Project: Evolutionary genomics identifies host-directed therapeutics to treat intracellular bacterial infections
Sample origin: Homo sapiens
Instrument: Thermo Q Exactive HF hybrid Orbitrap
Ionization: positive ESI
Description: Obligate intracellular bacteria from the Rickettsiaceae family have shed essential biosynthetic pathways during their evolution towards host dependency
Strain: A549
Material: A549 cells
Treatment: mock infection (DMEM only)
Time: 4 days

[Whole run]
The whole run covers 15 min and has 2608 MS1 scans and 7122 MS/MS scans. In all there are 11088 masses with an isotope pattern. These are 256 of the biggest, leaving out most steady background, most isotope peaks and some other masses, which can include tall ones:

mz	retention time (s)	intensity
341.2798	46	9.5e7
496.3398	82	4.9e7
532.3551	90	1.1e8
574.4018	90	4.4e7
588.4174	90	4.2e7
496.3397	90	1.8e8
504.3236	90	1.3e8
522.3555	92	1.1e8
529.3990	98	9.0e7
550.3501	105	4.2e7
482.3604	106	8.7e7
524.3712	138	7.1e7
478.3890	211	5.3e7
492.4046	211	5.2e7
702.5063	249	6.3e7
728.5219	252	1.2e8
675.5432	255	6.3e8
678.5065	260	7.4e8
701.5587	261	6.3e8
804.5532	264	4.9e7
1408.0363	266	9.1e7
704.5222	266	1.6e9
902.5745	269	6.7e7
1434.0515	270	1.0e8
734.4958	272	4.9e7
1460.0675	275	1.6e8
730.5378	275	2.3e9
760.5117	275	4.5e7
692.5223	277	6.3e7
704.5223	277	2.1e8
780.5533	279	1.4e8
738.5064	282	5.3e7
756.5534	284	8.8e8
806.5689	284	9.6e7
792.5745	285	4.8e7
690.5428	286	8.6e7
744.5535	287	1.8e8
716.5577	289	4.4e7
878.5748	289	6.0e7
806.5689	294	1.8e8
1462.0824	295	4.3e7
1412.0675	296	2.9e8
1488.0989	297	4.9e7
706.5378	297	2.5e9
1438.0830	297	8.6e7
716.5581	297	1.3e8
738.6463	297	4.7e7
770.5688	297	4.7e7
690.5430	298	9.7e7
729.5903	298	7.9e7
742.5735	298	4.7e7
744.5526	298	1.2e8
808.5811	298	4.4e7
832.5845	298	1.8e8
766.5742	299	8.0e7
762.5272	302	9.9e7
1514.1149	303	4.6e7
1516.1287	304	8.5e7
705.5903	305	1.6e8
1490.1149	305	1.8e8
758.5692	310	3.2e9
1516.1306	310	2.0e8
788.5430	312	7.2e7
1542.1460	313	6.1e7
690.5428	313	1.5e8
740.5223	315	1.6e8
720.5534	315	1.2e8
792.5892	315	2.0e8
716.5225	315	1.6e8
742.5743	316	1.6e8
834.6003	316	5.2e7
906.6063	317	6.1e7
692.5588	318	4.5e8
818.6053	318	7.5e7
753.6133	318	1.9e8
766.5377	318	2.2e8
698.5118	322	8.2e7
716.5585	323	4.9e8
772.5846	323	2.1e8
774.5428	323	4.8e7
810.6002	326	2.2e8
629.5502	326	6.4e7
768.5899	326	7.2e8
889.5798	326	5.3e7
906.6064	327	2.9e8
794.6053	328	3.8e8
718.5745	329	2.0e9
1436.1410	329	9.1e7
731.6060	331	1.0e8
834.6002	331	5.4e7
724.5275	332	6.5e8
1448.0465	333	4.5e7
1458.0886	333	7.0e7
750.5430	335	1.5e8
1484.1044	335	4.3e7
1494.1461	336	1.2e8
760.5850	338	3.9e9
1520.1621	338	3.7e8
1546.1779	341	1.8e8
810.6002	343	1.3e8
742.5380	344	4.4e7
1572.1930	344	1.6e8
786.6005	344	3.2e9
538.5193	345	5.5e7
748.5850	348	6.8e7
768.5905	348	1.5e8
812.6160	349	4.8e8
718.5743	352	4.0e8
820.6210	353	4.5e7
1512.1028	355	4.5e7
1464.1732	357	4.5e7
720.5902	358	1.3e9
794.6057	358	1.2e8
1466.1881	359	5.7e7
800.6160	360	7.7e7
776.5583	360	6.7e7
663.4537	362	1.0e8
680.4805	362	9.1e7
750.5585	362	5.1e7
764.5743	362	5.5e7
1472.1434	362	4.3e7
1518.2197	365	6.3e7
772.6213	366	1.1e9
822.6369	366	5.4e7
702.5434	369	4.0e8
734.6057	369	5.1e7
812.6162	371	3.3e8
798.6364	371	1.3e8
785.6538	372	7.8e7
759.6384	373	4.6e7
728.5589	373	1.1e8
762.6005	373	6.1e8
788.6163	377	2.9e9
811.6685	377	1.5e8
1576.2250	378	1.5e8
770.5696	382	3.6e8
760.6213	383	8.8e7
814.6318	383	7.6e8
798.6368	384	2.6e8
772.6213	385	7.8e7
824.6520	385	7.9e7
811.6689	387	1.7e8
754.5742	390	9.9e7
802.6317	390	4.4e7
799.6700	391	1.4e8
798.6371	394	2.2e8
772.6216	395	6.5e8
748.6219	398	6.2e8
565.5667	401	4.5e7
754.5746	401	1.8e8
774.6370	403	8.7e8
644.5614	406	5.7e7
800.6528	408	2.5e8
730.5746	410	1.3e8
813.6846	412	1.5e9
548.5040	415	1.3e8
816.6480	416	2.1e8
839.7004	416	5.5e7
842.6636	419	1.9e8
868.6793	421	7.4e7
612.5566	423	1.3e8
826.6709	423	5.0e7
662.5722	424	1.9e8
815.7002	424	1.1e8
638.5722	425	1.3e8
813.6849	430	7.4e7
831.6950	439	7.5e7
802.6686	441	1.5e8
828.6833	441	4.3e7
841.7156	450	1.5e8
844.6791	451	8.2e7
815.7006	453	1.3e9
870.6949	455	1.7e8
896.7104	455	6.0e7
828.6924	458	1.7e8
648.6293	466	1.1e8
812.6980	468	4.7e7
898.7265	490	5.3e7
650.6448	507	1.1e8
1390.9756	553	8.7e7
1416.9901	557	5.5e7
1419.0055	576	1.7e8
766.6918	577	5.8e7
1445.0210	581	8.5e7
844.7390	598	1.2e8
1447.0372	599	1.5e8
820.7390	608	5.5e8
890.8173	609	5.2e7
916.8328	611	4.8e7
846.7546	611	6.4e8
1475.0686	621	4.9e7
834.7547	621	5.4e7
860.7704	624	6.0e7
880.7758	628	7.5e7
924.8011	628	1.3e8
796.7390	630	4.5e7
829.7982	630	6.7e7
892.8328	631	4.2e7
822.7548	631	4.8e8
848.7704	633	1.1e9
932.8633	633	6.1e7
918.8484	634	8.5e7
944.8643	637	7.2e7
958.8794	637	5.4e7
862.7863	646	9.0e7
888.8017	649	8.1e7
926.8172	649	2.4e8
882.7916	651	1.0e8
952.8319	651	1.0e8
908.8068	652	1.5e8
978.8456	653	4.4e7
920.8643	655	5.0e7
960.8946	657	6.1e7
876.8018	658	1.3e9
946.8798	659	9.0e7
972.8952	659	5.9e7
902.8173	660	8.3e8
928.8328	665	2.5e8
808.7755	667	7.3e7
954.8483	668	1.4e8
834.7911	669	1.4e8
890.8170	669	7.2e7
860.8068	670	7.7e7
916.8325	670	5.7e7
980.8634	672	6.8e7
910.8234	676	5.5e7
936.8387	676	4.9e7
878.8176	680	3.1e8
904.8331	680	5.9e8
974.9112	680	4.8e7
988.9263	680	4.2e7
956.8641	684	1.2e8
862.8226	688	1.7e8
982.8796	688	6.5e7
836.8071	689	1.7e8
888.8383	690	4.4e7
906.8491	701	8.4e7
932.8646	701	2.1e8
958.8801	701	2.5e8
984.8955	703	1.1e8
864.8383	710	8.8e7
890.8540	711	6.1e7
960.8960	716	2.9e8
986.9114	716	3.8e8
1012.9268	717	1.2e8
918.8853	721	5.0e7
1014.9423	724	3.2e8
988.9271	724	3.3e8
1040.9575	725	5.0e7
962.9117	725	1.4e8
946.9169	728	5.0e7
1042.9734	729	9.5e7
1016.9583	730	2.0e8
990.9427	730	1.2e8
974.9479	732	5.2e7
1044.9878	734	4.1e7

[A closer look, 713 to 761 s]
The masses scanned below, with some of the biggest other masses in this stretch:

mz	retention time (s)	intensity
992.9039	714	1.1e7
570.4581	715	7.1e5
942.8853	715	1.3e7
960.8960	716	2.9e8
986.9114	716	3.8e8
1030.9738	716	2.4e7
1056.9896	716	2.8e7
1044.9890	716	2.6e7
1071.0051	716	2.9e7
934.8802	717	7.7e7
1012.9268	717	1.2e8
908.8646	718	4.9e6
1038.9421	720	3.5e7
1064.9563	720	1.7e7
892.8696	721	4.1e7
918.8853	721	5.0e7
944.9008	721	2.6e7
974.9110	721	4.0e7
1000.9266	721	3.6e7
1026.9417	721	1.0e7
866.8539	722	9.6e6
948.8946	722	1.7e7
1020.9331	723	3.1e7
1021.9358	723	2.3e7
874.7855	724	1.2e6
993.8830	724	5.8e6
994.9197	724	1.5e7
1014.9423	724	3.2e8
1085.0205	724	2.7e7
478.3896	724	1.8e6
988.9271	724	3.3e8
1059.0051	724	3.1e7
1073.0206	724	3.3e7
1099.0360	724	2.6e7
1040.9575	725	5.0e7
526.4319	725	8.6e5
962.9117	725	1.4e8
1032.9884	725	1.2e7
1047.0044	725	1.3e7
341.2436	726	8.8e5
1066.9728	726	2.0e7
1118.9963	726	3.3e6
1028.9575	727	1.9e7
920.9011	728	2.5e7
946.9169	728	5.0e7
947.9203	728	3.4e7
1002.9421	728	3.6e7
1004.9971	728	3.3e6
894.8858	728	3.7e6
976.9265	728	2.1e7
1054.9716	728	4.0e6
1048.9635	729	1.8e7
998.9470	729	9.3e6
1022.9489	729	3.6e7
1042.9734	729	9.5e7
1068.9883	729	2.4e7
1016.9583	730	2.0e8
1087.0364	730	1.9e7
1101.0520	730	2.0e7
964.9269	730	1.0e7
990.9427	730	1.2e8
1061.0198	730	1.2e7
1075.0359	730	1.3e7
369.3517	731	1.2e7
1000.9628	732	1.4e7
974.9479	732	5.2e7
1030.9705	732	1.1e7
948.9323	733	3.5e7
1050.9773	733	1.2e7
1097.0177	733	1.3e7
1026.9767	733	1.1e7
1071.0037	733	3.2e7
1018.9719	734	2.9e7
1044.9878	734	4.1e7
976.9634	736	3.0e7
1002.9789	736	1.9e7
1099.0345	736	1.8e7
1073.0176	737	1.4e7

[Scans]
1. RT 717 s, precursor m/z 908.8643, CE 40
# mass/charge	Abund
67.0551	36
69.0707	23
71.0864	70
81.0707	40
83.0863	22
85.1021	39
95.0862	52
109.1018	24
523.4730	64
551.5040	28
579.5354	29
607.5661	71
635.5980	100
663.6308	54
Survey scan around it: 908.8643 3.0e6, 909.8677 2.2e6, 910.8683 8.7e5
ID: [M+NH4]+ of TG 54:0, C57H110O6 (rule-based lipid annotation).
Annotated peaks:
67.0551 C5H7+
69.0707 C5H9+
71.0864 C5H11+
81.0707 C6H9+
83.0863 C6H11+
85.1021 C6H13+
95.0862 C7H11+
109.1018 C8H13+
663.6308 C43H83O4+

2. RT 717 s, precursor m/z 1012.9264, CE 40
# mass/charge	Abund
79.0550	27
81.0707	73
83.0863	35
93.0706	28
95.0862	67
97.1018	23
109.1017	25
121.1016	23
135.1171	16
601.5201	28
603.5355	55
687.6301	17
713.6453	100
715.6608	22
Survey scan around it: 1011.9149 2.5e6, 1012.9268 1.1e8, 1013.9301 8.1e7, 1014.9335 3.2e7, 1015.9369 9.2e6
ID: triacylglycerol; TG 62:4; C65H118O6; [M+NH4]+.
Annotated peaks:
79.0550 C6H7+
81.0707 C6H9+
83.0863 C6H11+
93.0706 C7H9+
95.0862 C7H11+
97.1018 C7H13+
109.1017 C8H13+
121.1016 C9H13+
135.1171 C10H15+

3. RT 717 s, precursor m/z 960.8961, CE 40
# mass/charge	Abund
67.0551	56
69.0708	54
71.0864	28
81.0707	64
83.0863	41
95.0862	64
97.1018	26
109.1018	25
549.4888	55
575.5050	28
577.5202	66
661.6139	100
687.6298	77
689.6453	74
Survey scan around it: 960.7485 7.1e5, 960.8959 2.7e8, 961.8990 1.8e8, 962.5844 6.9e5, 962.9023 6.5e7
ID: Lipid: TG 58:2 (C61H114O6, [M+NH4]+).
Annotated peaks:
67.0551 C5H7+
69.0708 C5H9+
71.0864 C5H11+
81.0707 C6H9+
83.0863 C6H11+
95.0862 C7H11+
97.1018 C7H13+
109.1018 C8H13+
575.5050 C37H67O4+

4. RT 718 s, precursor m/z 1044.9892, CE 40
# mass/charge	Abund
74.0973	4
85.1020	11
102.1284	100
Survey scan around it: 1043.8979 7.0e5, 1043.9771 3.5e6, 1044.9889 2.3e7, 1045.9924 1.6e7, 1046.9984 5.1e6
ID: Tentative composition C67H130NO6+.
Annotated peaks:
85.1020 C6H13+

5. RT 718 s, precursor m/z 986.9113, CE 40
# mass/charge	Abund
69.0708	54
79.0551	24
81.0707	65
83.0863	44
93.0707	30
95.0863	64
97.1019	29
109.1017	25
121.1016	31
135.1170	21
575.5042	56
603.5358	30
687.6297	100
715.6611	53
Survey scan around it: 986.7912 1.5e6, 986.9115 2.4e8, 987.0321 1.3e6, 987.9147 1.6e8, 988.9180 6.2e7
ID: Lipid: TG 60:3 (C63H116O6, [M+NH4]+). Only the total of carbons and double bonds is known.
Annotated peaks:
69.0708 C5H9+
79.0551 C6H7+
81.0707 C6H9+
83.0863 C6H11+
93.0707 C7H9+
95.0863 C7H11+
97.1019 C7H13+
109.1017 C8H13+
121.1016 C9H13+
135.1170 C10H15+

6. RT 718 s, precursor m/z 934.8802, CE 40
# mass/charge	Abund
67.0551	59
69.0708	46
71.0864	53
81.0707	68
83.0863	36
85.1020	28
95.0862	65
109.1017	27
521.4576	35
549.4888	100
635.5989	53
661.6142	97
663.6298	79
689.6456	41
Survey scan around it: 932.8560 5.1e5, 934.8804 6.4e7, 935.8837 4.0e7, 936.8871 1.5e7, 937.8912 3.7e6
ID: Level 3: TG 56:1 | C59H112O6 | [M+NH4]+.
Annotated peaks:
67.0551 C5H7+
69.0708 C5H9+
71.0864 C5H11+
81.0707 C6H9+
83.0863 C6H11+
85.1020 C6H13+
95.0862 C7H11+
109.1017 C8H13+
635.5989 C41H79O4+

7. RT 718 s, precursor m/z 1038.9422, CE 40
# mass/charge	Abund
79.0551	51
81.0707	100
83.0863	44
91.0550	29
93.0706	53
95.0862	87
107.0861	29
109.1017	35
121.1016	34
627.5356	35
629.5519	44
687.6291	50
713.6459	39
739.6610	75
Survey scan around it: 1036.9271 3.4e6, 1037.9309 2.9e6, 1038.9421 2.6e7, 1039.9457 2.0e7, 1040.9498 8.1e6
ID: Composition C67H124NO6+; not identified further.
Annotated peaks:
79.0551 C6H7+
81.0707 C6H9+
83.0863 C6H11+
91.0550 C7H7+
93.0706 C7H9+
95.0862 C7H11+
107.0861 C8H11+
109.1017 C8H13+
121.1016 C9H13+
629.5519 C41H73O4+

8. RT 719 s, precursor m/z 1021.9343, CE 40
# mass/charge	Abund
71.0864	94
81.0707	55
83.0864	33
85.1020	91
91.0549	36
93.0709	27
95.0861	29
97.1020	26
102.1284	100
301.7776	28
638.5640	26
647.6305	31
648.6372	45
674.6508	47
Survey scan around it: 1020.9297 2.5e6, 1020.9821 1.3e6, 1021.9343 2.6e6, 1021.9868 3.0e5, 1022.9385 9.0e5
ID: Fragments with one fitting formula: 102.1284 C6H16N+, 97.1020 C7H13+, 95.0861 C7H11+, 93.0709 C7H9+, 91.0549 C7H7+, 85.1020 C6H13+, 83.0864 C6H11+, 81.0707 C6H9+, 71.0864 C5H11+. Often a marker: 91.0549 (benzyl or tropylium); isomers are possible. No formula scored well. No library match.

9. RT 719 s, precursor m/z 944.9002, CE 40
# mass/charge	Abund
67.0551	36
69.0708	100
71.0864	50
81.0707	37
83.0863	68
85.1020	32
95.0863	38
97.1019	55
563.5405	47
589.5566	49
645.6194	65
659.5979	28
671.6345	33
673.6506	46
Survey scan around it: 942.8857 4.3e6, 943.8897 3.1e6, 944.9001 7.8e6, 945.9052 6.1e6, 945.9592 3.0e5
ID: Tentative composition C61H118NO5+.
Annotated peaks:
67.0551 C5H7+
69.0708 C5H9+
71.0864 C5H11+
81.0707 C6H9+
83.0863 C6H11+
85.1020 C6H13+
95.0863 C7H11+
97.1019 C7H13+

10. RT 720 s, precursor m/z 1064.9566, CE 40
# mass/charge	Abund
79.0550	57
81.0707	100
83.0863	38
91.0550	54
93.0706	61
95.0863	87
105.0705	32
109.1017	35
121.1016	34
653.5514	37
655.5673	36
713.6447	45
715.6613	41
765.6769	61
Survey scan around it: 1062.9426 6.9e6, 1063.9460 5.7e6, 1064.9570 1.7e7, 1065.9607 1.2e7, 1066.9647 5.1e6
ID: Composition C69H126NO6+; not identified further.
Annotated peaks:
79.0550 C6H7+
81.0707 C6H9+
83.0863 C6H11+
91.0550 C7H7+
93.0706 C7H9+
95.0863 C7H11+
105.0705 C8H9+
109.1017 C8H13+
121.1016 C9H13+

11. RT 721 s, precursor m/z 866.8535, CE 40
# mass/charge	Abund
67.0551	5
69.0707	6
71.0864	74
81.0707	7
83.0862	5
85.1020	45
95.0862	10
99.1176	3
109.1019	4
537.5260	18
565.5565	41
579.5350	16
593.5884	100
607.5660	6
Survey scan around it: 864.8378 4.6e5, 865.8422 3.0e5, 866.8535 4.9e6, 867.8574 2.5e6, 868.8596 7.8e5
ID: Tentative: TG O-52:0 (C55H108O5, [M+NH4]+).
Annotated peaks:
71.0864 C5H11+
85.1020 C6H13+
99.1176 C7H15+
537.5260 C35H69O3+
593.5884 C39H77O3+

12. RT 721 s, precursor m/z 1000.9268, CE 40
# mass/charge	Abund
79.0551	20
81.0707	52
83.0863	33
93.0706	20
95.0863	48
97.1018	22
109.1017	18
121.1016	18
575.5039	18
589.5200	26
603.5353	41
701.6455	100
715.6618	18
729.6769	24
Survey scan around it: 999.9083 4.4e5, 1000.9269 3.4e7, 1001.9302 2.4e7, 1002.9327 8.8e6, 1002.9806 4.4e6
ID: triacylglycerol; TG 61:3; C64H118O6; [M+NH4]+.
Annotated peaks:
79.0551 C6H7+
81.0707 C6H9+
83.0863 C6H11+
93.0706 C7H9+
95.0863 C7H11+
97.1018 C7H13+
109.1017 C8H13+
121.1016 C9H13+
715.6618 C47H87O4+

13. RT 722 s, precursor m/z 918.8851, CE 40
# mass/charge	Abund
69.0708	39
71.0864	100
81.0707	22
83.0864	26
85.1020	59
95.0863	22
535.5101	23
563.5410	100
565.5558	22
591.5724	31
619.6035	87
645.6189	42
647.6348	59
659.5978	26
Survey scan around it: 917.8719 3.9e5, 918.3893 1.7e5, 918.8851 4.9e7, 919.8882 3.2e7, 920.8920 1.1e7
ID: Composition C59H116NO5+; not identified further.

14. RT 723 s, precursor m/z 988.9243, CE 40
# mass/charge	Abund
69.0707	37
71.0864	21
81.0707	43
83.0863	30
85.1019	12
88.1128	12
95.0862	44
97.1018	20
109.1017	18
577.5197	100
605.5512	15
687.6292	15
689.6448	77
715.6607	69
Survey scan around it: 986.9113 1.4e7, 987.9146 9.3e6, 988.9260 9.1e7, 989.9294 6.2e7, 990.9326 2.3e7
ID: Composition C63H122NO6+; not identified further.

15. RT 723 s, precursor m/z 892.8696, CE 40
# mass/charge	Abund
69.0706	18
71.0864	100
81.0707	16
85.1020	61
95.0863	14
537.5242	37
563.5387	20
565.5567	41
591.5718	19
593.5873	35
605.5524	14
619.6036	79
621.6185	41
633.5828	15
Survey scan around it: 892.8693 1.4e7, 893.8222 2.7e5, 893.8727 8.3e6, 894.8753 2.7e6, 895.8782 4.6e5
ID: Tentative composition C57H114NO5+.

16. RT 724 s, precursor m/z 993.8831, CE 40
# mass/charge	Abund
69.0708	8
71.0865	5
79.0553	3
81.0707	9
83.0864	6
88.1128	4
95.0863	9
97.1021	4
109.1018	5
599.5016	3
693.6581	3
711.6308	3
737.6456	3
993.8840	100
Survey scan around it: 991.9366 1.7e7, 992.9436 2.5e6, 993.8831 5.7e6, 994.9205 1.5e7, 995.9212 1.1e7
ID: Tentative composition C63H118NaO6+.
Annotated peaks:
69.0708 C5H9+
71.0865 C5H11+
79.0553 C6H7+
81.0707 C6H9+
83.0864 C6H11+
95.0863 C7H11+
97.1021 C7H13+
109.1018 C8H13+
737.6456 C47H86NaO4+
993.8840 precursor

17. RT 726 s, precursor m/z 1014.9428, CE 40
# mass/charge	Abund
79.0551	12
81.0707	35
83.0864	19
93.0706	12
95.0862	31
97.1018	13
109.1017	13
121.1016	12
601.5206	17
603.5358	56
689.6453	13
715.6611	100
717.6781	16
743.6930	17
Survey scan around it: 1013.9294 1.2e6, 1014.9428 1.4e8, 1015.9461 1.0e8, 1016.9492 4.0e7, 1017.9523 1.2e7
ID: Level 3: TG 62:3 | C65H120O6 | [M+NH4]+.
Annotated peaks:
79.0551 C6H7+
81.0707 C6H9+
83.0864 C6H11+
93.0706 C7H9+
95.0862 C7H11+
97.1018 C7H13+
109.1017 C8H13+
121.1016 C9H13+
601.5206 C39H69O4+
717.6781 C47H89O4+
743.6930 C49H91O4+

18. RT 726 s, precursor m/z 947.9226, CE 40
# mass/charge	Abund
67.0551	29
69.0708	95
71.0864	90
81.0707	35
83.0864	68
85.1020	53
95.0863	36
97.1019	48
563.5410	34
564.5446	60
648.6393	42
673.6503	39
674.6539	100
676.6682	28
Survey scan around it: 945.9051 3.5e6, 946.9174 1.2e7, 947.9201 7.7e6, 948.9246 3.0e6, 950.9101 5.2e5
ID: Tentative composition C61H120NO5+. The selected precursor is its M+1 isotope peak.

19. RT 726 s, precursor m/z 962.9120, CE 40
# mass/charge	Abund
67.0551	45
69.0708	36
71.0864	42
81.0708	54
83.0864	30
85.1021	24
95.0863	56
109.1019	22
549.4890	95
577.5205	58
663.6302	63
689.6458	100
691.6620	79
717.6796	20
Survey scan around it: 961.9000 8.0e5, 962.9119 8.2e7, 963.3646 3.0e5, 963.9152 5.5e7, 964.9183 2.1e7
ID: Lipid: TG 58:1 (C61H116O6, [M+NH4]+).
Annotated peaks:
67.0551 C5H7+
69.0708 C5H9+
71.0864 C5H11+
81.0708 C6H9+
83.0864 C6H11+
85.1021 C6H13+
95.0863 C7H11+
109.1019 C8H13+
577.5205 C37H69O4+
663.6302 C43H83O4+
691.6620 C45H87O4+
717.6796 C47H89O4+

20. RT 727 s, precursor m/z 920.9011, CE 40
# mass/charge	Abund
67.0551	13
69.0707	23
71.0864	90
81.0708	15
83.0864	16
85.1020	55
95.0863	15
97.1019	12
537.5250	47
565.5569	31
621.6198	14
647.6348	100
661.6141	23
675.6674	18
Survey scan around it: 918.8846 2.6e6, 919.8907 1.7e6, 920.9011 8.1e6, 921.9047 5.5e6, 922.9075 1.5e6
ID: Composition C59H118NO5+; not identified further. Likely class: Glycerolipids.
Annotated peaks:
67.0551 C5H7+
69.0707 C5H9+
71.0864 C5H11+
81.0708 C6H9+
83.0864 C6H11+
85.1020 C6H13+
95.0863 C7H11+
97.1019 C7H13+
565.5569 C37H73O3+
621.6198 C41H81O3+
675.6674 C45H87O3+

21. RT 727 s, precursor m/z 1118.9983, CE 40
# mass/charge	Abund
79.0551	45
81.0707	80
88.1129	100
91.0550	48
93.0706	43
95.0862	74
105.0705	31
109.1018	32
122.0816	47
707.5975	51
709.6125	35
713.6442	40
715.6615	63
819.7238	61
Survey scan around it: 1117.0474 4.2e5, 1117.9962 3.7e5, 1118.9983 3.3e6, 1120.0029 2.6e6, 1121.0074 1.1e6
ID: Fragments with one fitting formula: 122.0816 C4H12NO3+, 109.1018 C8H13+, 105.0705 C8H9+, 95.0862 C7H11+, 93.0706 C7H9+, 91.0550 C7H7+, 88.1129 C5H14N+, 81.0707 C6H9+, 79.0551 C6H7+. Often a marker: 91.0550 (benzyl or tropylium); isomers are possible. No formula scored well. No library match.

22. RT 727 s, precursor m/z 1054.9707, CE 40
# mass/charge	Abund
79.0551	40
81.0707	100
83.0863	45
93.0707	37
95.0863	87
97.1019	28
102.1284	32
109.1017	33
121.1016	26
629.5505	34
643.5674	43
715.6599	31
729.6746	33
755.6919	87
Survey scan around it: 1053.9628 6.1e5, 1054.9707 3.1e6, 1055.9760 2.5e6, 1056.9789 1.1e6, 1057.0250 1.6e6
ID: Fragments with one fitting formula: 121.1016 C9H13+, 109.1017 C8H13+, 102.1284 C6H16N+, 97.1019 C7H13+, 95.0863 C7H11+, 93.0707 C7H9+, 83.0863 C6H11+, 81.0707 C6H9+, 79.0551 C6H7+. No formula scored well. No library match.

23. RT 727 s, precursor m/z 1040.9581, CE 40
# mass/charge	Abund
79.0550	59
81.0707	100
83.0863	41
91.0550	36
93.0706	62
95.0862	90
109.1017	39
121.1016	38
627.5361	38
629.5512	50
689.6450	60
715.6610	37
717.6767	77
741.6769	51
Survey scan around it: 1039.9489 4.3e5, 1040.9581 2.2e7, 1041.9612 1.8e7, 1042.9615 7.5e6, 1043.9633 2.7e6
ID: Tentative composition C67H126NO6+.
Annotated peaks:
79.0550 C6H7+
81.0707 C6H9+
83.0863 C6H11+
91.0550 C7H7+
93.0706 C7H9+
95.0862 C7H11+
109.1017 C8H13+
121.1016 C9H13+

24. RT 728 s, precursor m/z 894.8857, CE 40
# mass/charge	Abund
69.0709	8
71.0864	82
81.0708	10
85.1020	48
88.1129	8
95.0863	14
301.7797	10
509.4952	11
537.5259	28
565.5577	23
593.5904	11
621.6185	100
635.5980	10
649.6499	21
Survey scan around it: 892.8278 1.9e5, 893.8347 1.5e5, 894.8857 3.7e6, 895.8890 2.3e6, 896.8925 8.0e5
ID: Tentative composition C57H116NO5+.
Annotated peaks:
69.0709 C5H9+
71.0864 C5H11+
81.0708 C6H9+
85.1020 C6H13+
95.0863 C7H11+
509.4952 C33H65O3+
537.5259 C35H69O3+
565.5577 C37H73O3+
593.5904 C39H77O3+

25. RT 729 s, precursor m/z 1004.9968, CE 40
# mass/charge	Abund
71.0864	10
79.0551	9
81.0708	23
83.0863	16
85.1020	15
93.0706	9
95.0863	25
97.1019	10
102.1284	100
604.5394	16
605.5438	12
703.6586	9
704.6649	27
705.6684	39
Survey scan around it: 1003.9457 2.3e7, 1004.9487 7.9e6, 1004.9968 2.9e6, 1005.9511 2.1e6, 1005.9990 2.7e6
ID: Fragments with one fitting formula: 102.1284 C6H16N+, 97.1019 C7H13+, 95.0863 C7H11+, 93.0706 C7H9+, 85.1020 C6H13+, 83.0863 C6H11+, 81.0708 C6H9+, 79.0551 C6H7+, 71.0864 C5H11+. No formula scored well. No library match. The spectrum may be mixed.

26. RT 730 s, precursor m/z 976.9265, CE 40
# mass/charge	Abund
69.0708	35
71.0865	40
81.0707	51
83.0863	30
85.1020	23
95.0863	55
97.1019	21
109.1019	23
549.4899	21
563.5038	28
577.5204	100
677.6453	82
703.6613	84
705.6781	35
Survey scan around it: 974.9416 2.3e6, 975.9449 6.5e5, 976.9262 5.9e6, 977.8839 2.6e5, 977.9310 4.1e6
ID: Composition C62H122NO6+; not identified further.
Annotated peaks:
69.0708 C5H9+
71.0865 C5H11+
81.0707 C6H9+
83.0863 C6H11+
85.1020 C6H13+
95.0863 C7H11+
97.1019 C7H13+
109.1019 C8H13+
549.4899 C35H65O4+
577.5204 C37H69O4+
705.6781 C46H89O4+

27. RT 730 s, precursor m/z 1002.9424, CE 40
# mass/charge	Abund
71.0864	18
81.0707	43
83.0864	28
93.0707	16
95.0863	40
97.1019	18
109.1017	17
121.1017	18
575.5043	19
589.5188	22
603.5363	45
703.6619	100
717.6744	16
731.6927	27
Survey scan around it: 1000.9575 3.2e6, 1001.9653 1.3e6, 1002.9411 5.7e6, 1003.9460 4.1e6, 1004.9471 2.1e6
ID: [M+NH4]+ of TG 61:2, C64H120O6 (rule-based lipid annotation).
Annotated peaks:
71.0864 C5H11+
81.0707 C6H9+
83.0864 C6H11+
93.0707 C7H9+
95.0863 C7H11+
97.1019 C7H13+
109.1017 C8H13+
121.1017 C9H13+
603.5363 C39H71O4+
703.6619 C46H87O4+

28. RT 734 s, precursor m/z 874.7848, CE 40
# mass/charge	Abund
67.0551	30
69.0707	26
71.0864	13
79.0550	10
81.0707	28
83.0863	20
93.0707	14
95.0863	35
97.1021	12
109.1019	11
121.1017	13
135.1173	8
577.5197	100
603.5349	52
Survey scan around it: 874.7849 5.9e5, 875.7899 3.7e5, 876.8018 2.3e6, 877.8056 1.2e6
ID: Level 3: TG 52:3 | C55H100O6 | [M+NH4]+. Only the total of carbons and double bonds is known.
Annotated peaks:
67.0551 C5H7+
69.0707 C5H9+
71.0864 C5H11+
79.0550 C6H7+
81.0707 C6H9+
83.0863 C6H11+
93.0707 C7H9+
95.0863 C7H11+
97.1021 C7H13+
109.1019 C8H13+
121.1017 C9H13+
135.1173 C10H15+

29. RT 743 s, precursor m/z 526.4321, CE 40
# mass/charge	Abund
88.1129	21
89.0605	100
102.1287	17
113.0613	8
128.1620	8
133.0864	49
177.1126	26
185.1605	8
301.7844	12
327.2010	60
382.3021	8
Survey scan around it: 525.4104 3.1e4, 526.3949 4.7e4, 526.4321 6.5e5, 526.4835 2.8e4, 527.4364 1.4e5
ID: Composition C27H60NO8+; not identified further.
Annotated peaks:
113.0613 C6H9O2+

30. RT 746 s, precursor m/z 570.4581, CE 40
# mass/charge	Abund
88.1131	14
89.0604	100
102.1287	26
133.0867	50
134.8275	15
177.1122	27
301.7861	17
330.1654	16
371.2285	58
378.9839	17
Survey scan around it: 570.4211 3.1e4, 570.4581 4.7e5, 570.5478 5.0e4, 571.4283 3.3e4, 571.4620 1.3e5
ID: Composition C29H64NO9+; not identified further.
Annotated peaks:
89.0604 C4H9O2+
133.0867 C6H13O3+
371.2285 C16H35O9+

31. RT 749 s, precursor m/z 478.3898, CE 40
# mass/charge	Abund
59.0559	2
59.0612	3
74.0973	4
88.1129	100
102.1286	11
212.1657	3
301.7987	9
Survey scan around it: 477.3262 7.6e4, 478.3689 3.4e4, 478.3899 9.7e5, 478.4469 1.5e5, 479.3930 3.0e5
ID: Composition C29H52NO4+; not identified further.
Annotated peaks:
88.1129 C5H14N+
102.1286 C6H16N+

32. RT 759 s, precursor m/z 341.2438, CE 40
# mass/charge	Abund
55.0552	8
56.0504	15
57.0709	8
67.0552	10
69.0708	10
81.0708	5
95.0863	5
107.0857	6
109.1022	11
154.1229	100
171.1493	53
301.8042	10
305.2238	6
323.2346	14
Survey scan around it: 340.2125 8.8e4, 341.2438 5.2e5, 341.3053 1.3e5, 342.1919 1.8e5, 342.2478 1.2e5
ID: Composition C18H33N2O4+; not identified further.
Annotated peaks:
55.0552 C4H7+
56.0504 C3H6N+
57.0709 C4H9+
67.0552 C5H7+
69.0708 C5H9+
81.0708 C6H9+
95.0863 C7H11+
107.0857 C8H11+
109.1022 C8H13+
154.1229 C9H16NO+
171.1493 C9H19N2O+
305.2238 C18H29N2O2+ (2 H2O lost)
323.2346 C18H31N2O3+ (H2O lost)

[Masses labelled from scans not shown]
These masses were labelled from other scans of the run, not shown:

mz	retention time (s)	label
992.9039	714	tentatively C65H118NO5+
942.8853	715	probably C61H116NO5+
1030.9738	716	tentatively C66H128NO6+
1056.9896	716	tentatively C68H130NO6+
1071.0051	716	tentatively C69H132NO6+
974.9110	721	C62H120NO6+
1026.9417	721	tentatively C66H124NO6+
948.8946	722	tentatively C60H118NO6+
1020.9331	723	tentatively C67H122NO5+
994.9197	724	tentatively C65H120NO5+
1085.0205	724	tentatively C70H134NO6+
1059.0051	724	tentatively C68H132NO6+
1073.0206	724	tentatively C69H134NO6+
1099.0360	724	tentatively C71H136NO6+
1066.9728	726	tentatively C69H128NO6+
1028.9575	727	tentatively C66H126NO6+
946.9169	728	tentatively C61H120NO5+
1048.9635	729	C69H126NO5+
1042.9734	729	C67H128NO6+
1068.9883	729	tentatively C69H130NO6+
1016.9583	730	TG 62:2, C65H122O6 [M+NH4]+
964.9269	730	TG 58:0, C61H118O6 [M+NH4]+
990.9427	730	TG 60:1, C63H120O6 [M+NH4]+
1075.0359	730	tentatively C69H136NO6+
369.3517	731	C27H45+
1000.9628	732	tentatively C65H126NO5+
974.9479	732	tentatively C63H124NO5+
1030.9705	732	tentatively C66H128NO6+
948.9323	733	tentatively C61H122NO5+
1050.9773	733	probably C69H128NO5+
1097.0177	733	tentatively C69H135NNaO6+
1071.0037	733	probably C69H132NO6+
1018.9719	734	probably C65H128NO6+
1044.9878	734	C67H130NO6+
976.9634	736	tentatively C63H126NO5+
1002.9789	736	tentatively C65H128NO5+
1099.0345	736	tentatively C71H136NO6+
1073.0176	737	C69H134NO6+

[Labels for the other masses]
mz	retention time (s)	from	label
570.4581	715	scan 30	C29H64NO9+
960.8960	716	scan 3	TG 58:2, C61H114O6 [M+NH4]+
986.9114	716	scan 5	TG 60:3, C63H116O6 [M+NH4]+
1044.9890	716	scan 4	tentatively C67H130NO6+
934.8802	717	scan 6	TG 56:1, C59H112O6 [M+NH4]+
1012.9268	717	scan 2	TG 62:4, C65H118O6 [M+NH4]+
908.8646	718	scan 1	TG 54:0, C57H110O6 [M+NH4]+
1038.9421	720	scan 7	C67H124NO6+
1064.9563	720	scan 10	C69H126NO6+
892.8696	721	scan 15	tentatively C57H114NO5+
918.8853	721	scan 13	probably C59H116NO5+
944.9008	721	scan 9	tentatively C61H118NO5+
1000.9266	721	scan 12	TG 61:3, C64H118O6 [M+NH4]+
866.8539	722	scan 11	tentatively TG O-52:0 or an isomer, C55H108O5 [M+NH4]+
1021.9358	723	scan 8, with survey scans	probably an isotope peak of 1020.9331
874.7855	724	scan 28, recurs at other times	TG 52:3, C55H100O6 [M+NH4]+ (perhaps background, or a peak's tail)
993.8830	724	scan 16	tentatively C63H118NaO6+
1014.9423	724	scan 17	TG 62:3, C65H120O6 [M+NH4]+
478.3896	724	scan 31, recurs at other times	C29H52NO4+ (perhaps background, or a peak's tail)
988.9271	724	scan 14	probably C63H122NO6+
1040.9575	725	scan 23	tentatively C67H126NO6+
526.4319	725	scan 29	C27H60NO8+
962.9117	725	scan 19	TG 58:1, C61H116O6 [M+NH4]+
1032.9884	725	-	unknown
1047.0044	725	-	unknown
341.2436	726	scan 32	C18H33N2O4+
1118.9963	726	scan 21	unknown
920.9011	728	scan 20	C59H118NO5+
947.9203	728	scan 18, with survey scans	probably an isotope peak of 946.9169
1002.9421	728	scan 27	TG 61:2, C64H120O6 [M+NH4]+
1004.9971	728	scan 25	unknown
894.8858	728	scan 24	tentatively C57H116NO5+
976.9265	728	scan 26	C62H122NO6+
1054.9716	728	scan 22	unknown
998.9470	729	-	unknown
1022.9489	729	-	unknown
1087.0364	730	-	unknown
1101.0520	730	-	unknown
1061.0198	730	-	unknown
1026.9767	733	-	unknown